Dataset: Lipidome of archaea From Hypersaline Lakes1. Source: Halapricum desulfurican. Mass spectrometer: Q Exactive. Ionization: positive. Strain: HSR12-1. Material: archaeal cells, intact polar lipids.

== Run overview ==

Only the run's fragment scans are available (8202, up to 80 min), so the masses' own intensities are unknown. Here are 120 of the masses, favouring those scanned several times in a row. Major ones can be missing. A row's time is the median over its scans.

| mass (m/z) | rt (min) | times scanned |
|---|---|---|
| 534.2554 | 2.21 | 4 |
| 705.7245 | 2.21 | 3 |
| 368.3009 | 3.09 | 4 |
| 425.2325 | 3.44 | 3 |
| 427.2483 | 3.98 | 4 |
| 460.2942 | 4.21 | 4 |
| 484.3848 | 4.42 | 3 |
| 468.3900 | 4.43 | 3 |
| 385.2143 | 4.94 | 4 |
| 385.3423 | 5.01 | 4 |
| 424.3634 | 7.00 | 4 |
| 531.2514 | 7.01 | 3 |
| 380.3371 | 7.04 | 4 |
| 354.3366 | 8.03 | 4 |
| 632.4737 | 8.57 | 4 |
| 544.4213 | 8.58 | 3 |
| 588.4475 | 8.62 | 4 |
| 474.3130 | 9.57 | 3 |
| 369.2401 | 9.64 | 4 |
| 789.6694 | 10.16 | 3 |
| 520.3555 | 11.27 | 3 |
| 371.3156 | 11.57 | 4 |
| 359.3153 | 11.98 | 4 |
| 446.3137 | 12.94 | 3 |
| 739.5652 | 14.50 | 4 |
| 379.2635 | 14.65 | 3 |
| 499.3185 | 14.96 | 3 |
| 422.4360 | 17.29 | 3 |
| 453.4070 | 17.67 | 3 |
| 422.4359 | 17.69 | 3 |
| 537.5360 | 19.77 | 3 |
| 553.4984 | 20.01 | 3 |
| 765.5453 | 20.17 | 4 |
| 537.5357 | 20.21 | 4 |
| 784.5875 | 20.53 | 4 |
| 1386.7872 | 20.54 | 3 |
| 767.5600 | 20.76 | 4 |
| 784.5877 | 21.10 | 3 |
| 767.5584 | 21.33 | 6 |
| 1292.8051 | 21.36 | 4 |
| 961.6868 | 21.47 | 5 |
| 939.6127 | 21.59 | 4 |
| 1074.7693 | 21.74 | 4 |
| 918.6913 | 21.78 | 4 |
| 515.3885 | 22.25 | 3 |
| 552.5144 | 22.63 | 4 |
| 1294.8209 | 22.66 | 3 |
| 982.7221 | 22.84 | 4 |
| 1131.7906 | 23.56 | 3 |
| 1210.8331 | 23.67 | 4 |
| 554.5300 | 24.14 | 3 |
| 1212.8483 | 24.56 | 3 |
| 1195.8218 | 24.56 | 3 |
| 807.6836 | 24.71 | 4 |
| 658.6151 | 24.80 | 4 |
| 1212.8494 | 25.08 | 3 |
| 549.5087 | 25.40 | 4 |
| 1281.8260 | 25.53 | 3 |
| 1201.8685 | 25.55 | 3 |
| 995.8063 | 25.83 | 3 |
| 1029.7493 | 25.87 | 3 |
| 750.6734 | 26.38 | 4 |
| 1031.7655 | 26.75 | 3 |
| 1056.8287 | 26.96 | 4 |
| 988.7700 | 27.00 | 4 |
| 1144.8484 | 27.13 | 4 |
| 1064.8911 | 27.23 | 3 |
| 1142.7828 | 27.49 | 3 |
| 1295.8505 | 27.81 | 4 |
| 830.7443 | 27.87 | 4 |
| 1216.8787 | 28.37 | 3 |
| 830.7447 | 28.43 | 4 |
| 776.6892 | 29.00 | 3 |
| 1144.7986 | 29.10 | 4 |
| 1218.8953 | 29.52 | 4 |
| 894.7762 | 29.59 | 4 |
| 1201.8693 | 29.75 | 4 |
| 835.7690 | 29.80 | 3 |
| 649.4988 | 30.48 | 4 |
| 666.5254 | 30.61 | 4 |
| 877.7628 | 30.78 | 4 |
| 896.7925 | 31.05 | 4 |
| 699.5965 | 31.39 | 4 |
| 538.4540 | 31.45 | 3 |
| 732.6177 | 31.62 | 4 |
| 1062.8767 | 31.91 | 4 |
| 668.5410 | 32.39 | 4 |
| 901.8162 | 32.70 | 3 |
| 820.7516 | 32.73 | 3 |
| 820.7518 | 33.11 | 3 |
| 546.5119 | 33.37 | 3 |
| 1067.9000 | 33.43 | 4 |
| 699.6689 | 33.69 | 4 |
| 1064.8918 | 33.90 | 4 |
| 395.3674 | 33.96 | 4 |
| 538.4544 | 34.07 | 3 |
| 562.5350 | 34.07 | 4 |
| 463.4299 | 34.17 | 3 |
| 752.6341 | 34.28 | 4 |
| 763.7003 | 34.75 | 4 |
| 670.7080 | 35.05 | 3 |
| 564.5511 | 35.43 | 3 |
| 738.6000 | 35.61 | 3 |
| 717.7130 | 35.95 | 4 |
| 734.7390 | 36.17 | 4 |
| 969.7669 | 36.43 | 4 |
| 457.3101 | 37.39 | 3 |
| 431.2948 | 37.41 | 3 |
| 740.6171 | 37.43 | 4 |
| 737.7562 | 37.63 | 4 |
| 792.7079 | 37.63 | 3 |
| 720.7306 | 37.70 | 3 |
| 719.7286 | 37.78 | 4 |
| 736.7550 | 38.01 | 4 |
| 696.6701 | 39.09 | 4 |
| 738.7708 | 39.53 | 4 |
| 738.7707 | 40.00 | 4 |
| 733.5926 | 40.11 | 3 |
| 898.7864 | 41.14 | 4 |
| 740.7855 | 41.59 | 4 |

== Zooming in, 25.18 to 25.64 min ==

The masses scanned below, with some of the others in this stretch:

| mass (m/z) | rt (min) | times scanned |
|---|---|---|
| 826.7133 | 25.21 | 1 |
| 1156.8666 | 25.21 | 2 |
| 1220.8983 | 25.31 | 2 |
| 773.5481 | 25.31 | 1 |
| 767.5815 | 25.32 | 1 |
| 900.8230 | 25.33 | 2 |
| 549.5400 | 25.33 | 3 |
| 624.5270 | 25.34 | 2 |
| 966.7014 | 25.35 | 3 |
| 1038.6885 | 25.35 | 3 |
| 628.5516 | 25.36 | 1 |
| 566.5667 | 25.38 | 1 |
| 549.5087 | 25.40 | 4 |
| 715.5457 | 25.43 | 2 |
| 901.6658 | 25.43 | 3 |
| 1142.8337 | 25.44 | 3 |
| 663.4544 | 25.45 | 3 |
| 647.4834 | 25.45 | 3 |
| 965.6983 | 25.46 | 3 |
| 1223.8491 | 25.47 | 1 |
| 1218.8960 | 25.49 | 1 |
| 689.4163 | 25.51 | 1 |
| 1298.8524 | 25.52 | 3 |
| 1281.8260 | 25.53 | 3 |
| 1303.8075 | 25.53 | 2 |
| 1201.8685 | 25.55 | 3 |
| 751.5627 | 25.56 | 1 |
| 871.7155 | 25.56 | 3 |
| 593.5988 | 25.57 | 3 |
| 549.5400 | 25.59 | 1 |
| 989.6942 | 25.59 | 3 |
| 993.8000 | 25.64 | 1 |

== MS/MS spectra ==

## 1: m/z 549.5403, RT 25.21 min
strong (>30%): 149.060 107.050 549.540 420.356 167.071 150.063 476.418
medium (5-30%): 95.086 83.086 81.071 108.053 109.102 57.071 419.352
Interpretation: Low-mass fragments fit 109.102 C8H13+, 107.050 C7H7O+, 95.086 C7H11+, 83.086 C6H11+, 81.071 C6H9+.

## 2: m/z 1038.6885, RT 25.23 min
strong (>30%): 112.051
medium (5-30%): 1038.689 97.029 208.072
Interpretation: Tentatively CDP-2,3-bis-O-(phytanyl)-glycerol, CC(C)CCCC(C)CCCC(C)CCCC(C)CCOCC(COP(=O)(O)OP(=O)(O)OCC1OC(n2ccc(N)nc2=O)C(O)C1O)OCCC(C)CCCC(C)CCCC(C)CCCC(C)C or a related isomer (C52H101N3O13P2, [M+H]+).
Chance of each structure for C52H101N3O13P2 [M+H]+:
- CDP-2,3-bis-O-(phytanyl)-glycerol, CC(C)CCCC(C)CCCC(C)CCCC(C)CCOCC(COP(=O)(O)OP(=O)(O)OCC1OC(n2ccc(N)nc2=O)C(O)C1O)OCCC(C)CCCC(C)CCCC(C)CCCC(C)C, p=30%
- something else, p=70%
Peak formulas, by exact mass:
- 97.029: C5H5O2+
- 112.051: C4H6N3O+
- 208.072: C9H10N3O3+
- 1038.689: precursor

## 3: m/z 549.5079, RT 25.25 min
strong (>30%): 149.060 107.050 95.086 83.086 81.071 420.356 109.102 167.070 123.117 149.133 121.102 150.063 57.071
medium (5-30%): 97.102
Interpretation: Tentatively Irganox 1076, CCCCCCCCCCCCCCCCCCOC(=O)CCc1cc(C(C)(C)C)c(O)c(C(C)(C)C)c1 or a related isomer (C35H62O3, [M+NH4]+). Class: Fatty Acyls. What was isolated is the M+1 isotope of that ion.

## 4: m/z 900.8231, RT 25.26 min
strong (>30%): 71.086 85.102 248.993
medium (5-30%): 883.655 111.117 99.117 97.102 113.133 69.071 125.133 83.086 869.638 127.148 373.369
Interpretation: Low-mass fragments fit 127.148 C9H19+, 125.133 C9H17+, 113.133 C8H17+, 111.117 C8H15+, 99.117 C7H15+, 97.102 C7H13+, 85.102 C6H13+, 83.086 C6H11+.

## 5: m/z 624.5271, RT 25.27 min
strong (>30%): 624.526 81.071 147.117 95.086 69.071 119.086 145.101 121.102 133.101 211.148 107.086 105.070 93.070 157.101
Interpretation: Low-mass fragments fit 157.101 C12H13+, 145.101 C11H13+, 133.101 C10H13+, 121.102 C9H13+, 119.086 C9H11+, 107.086 C8H11+, 105.070 C8H9+, 95.086 C7H11+, 93.070 C7H9+, 81.071 C6H9+, 69.071 C5H9+.

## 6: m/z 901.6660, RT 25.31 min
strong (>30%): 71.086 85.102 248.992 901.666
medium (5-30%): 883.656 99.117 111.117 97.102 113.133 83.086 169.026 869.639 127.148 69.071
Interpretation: Tentatively PGP-Me, COP(=O)(O)OCC(O)COP(=O)(O)OCC(COCCC(C)CCCC(C)CCCC(C)CCCC(C)C)OCCC(C)CCCC(C)CCCC(C)CCCC(C)C or a related isomer (C47H98O11P2, [M+H]+).
Peak formulas, by exact mass:
- 69.071: C5H9+
- 71.086: C5H11+
- 83.086: C6H11+
- 85.102: C6H13+
- 97.102: C7H13+
- 99.117: C7H15+
- 111.117: C8H15+
- 113.133: C8H17+
- 127.148: C9H19+
- 169.026: C4H10O5P+
- 901.666: precursor

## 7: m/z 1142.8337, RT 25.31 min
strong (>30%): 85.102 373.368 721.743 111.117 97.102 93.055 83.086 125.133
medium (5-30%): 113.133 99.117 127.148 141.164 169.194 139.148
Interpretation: Low-mass fragments fit 127.148 C9H19+, 125.133 C9H17+, 113.133 C8H17+, 111.117 C8H15+, 99.117 C7H15+, 97.102 C7H13+, 93.055 C3H9O3+, 85.102 C6H13+, 83.086 C6H11+.

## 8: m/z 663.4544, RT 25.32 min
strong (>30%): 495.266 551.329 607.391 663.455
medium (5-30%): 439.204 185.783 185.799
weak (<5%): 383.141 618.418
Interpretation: [M+H]+ of C42H63O4P, probably Tris(2,4-di-tert-butylphenyl)phosphate, CC(C)(C)c1ccc(OP(=O)(Oc2ccc(C(C)(C)C)cc2C(C)(C)C)Oc2ccc(C(C)(C)C)cc2C(C)(C)C)c(C(C)(C)C)c1.

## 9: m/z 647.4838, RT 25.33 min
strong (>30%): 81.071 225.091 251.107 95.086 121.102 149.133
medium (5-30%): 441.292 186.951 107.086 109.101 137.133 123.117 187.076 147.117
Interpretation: Ion formula probably C46H63O2+.
Peak formulas, by exact mass:
- 81.071: C6H9+
- 95.086: C7H11+
- 107.086: C8H11+
- 109.101: C8H13+
- 121.102: C9H13+
- 123.117: C9H15+
- 137.133: C10H17+
- 147.117: C11H15+
- 149.133: C11H17+
- 187.076: C12H11O2+
- 225.091: C15H13O2+
- 251.107: C17H15O2+

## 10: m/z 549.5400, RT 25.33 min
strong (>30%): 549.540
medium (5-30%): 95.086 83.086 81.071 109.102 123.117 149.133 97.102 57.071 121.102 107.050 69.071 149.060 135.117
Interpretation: Ranked ion formulas (unconfirmed): C40H69+ 0.83. If C40H69+: assigned ions: 149.133 C11H17+, 135.117 C10H15+, 123.117 C9H15+, 121.102 C9H13+, 109.102 C8H13+, 97.102 C7H13+, 95.086 C7H11+, 83.086 C6H11+, 81.071 C6H9+, 69.071 C5H9+, 57.071 C4H9+.

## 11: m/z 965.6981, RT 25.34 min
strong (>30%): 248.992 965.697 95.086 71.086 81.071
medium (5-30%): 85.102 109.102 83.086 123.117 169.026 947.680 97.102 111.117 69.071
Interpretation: Low-mass fragments fit 123.117 C9H15+, 111.117 C8H15+, 109.102 C8H13+, 97.102 C7H13+, 95.086 C7H11+, 85.102 C6H13+, 83.086 C6H11+, 81.071 C6H9+, 69.071 C5H9+.

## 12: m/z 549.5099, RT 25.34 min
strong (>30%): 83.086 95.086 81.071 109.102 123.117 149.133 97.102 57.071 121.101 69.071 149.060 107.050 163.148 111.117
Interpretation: Low-mass fragments fit 149.133 C11H17+, 123.117 C9H15+, 121.101 C9H13+, 111.117 C8H15+, 109.102 C8H13+, 107.050 C7H7O+, 97.102 C7H13+, 95.086 C7H11+, 83.086 C6H11+, 81.071 C6H9+, 69.071 C5H9+.

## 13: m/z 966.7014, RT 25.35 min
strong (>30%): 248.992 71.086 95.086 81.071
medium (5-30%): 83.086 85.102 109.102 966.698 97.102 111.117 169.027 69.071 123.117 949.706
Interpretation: Low-mass fragments fit 123.117 C9H15+, 111.117 C8H15+, 109.102 C8H13+, 97.102 C7H13+, 95.086 C7H11+, 85.102 C6H13+, 83.086 C6H11+, 81.071 C6H9+, 71.086 C5H11+, 69.071 C5H9+.

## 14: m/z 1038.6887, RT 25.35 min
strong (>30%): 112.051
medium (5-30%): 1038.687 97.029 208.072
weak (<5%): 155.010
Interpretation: Tentatively CDP-2,3-bis-O-(phytanyl)-glycerol, CC(C)CCCC(C)CCCC(C)CCCC(C)CCOCC(COP(=O)(O)OP(=O)(O)OCC1OC(n2ccc(N)nc2=O)C(O)C1O)OCCC(C)CCCC(C)CCCC(C)CCCC(C)C or a related isomer (C52H101N3O13P2, [M+H]+).
Chance of each structure for C52H101N3O13P2 [M+H]+:
- CDP-2,3-bis-O-(phytanyl)-glycerol, CC(C)CCCC(C)CCCC(C)CCCC(C)CCOCC(COP(=O)(O)OP(=O)(O)OCC1OC(n2ccc(N)nc2=O)C(O)C1O)OCCC(C)CCCC(C)CCCC(C)CCCC(C)C, p=30%
- something else, p=70%
Peak formulas, by exact mass:
- 97.029: C5H5O2+
- 112.051: C4H6N3O+
- 208.072: C9H10N3O3+
- 1038.687: precursor

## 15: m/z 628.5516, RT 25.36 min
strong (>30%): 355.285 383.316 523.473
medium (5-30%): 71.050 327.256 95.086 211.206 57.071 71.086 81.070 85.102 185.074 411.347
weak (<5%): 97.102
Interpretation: Composition C37H74NO6+; not identified further.

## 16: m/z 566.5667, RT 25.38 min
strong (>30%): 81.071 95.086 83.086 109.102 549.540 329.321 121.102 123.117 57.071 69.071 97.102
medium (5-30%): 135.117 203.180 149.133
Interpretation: Level 4: C40H72N+.
Peak formulas, by exact mass:
- 57.071: C4H9+
- 69.071: C5H9+
- 81.071: C6H9+
- 83.086: C6H11+
- 95.086: C7H11+
- 97.102: C7H13+
- 109.102: C8H13+
- 121.102: C9H13+
- 123.117: C9H15+
- 135.117: C10H15+
- 149.133: C11H17+
- 203.180: C15H23+
- 329.321: C24H41+

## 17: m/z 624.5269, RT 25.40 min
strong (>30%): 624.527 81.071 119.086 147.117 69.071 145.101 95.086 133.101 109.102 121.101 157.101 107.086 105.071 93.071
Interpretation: Low-mass fragments fit 145.101 C11H13+, 121.101 C9H13+, 119.086 C9H11+, 109.102 C8H13+, 107.086 C8H11+, 105.071 C8H9+, 95.086 C7H11+, 93.071 C7H9+, 81.071 C6H9+.

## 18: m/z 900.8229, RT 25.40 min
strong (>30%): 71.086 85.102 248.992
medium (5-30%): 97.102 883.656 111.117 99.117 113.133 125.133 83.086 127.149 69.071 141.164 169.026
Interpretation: Low-mass fragments fit 141.164 C10H21+, 127.149 C9H19+, 125.133 C9H17+, 113.133 C8H17+, 111.117 C8H15+, 99.117 C7H15+, 97.102 C7H13+, 85.102 C6H13+, 83.086 C6H11+, 69.071 C5H9+.

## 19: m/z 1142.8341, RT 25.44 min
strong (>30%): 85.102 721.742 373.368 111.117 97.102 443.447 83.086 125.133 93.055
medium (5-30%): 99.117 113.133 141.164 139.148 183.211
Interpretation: Low-mass fragments fit 141.164 C10H21+, 125.133 C9H17+, 113.133 C8H17+, 111.117 C8H15+, 99.117 C7H15+, 97.102 C7H13+, 93.055 C3H9O3+, 85.102 C6H13+, 83.086 C6H11+.

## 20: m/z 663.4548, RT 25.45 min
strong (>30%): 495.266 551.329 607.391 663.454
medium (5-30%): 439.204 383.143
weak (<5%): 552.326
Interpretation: [M+H]+ of C42H63O4P, probably Tris(2,4-di-tert-butylphenyl)phosphate, CC(C)(C)c1ccc(OP(=O)(Oc2ccc(C(C)(C)C)cc2C(C)(C)C)Oc2ccc(C(C)(C)C)cc2C(C)(C)C)c(C(C)(C)C)c1.

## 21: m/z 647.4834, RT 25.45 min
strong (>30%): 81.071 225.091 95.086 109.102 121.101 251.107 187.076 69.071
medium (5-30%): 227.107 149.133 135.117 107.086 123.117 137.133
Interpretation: Ion formula probably C46H63O2+.
Peak formulas, by exact mass:
- 69.071: C5H9+
- 81.071: C6H9+
- 95.086: C7H11+
- 107.086: C8H11+
- 109.102: C8H13+
- 121.101: C9H13+
- 123.117: C9H15+
- 135.117: C10H15+
- 137.133: C10H17+
- 149.133: C11H17+
- 187.076: C12H11O2+
- 225.091: C15H13O2+
- 227.107: C15H15O2+

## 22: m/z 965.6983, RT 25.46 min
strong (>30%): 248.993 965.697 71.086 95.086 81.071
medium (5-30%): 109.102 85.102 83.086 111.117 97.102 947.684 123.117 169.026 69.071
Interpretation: Low-mass fragments fit 123.117 C9H15+, 111.117 C8H15+, 109.102 C8H13+, 97.102 C7H13+, 95.086 C7H11+, 85.102 C6H13+, 83.086 C6H11+, 81.071 C6H9+, 71.086 C5H11+.

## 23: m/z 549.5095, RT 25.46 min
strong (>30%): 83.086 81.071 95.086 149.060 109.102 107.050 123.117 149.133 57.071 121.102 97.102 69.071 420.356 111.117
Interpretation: Tentatively Irganox 1076, CCCCCCCCCCCCCCCCCCOC(=O)CCc1cc(C(C)(C)C)c(O)c(C(C)(C)C)c1 or a related isomer (C35H62O3, [M+NH4]+). What was isolated is the M+1 isotope of that ion.

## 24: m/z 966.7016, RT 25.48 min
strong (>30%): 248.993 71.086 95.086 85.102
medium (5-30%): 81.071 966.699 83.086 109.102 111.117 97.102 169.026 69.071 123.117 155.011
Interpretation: Low-mass fragments fit 123.117 C9H15+, 111.117 C8H15+, 109.102 C8H13+, 97.102 C7H13+, 95.086 C7H11+, 85.102 C6H13+, 83.086 C6H11+, 81.071 C6H9+.

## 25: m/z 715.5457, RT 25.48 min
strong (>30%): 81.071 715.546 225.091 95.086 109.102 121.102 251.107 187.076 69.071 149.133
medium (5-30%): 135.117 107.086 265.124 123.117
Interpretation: Ion formula probably C51H71O2+.
Peak formulas, by exact mass:
- 69.071: C5H9+
- 81.071: C6H9+
- 95.086: C7H11+
- 107.086: C8H11+
- 109.102: C8H13+
- 121.102: C9H13+
- 123.117: C9H15+
- 135.117: C10H15+
- 149.133: C11H17+
- 187.076: C12H11O2+
- 225.091: C15H13O2+
- 251.107: C17H15O2+
- 265.124: C18H17O2+
- 715.546: precursor

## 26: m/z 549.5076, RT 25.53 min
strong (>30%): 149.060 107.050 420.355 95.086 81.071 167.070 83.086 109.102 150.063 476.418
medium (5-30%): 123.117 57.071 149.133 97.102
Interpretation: Tentatively Irganox 1076, CCCCCCCCCCCCCCCCCCOC(=O)CCc1cc(C(C)(C)C)c(O)c(C(C)(C)C)c1 or a related isomer (C35H62O3, [M+NH4]+). Class: Fatty Acyls. What was isolated is the M+1 isotope of that ion.

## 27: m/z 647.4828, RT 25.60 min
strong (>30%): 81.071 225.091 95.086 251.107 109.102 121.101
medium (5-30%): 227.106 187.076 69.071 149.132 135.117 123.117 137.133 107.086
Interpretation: Ion formula probably C46H63O2+.
Peak formulas, by exact mass:
- 69.071: C5H9+
- 81.071: C6H9+
- 95.086: C7H11+
- 107.086: C8H11+
- 109.102: C8H13+
- 121.101: C9H13+
- 123.117: C9H15+
- 135.117: C10H15+
- 137.133: C10H17+
- 149.132: C11H17+
- 187.076: C12H11O2+
- 225.091: C15H13O2+
- 251.107: C17H15O2+

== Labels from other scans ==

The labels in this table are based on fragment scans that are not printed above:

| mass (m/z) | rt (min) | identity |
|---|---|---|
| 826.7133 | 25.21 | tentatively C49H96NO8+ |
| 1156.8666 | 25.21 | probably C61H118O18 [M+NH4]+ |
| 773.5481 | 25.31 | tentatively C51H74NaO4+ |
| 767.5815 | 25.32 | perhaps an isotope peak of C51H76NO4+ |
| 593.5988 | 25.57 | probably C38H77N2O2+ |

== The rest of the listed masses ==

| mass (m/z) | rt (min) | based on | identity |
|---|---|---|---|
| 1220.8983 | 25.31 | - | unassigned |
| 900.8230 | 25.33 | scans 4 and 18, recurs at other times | unassigned (perhaps background, or a peak's tail) |
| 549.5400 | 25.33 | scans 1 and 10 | unassigned |
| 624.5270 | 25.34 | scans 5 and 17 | unassigned |
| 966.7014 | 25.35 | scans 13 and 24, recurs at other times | unassigned (perhaps background, or a peak's tail) |
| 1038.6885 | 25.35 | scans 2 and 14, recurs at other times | tentatively CDP-2,3-bis-O-(phytanyl)-glycerol or an isomer, C52H101N3O13P2 [M+H]+ (perhaps background, or a peak's tail) |
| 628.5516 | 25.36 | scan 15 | probably C37H74NO6+ |
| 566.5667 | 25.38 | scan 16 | C40H72N+ |
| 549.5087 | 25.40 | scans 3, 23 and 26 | perhaps an isotope peak of C35H66NO3+ |
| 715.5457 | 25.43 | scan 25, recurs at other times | tentatively C51H71O2+ (perhaps background, or a peak's tail) |
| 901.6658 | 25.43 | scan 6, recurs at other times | tentatively PGP-Me or an isomer, C47H98O11P2 [M+H]+ (perhaps background, or a peak's tail) |
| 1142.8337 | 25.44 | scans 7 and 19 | unassigned |
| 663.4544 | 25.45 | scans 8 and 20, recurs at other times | likely Tris(2,4-di-tert-butylphenyl)phosphate, C42H63O4P [M+H]+, usually a lab contaminant (perhaps background, or a peak's tail) |
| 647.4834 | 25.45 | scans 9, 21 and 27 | tentatively C46H63O2+ |
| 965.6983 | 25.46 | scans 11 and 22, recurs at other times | unassigned (perhaps background, or a peak's tail) |
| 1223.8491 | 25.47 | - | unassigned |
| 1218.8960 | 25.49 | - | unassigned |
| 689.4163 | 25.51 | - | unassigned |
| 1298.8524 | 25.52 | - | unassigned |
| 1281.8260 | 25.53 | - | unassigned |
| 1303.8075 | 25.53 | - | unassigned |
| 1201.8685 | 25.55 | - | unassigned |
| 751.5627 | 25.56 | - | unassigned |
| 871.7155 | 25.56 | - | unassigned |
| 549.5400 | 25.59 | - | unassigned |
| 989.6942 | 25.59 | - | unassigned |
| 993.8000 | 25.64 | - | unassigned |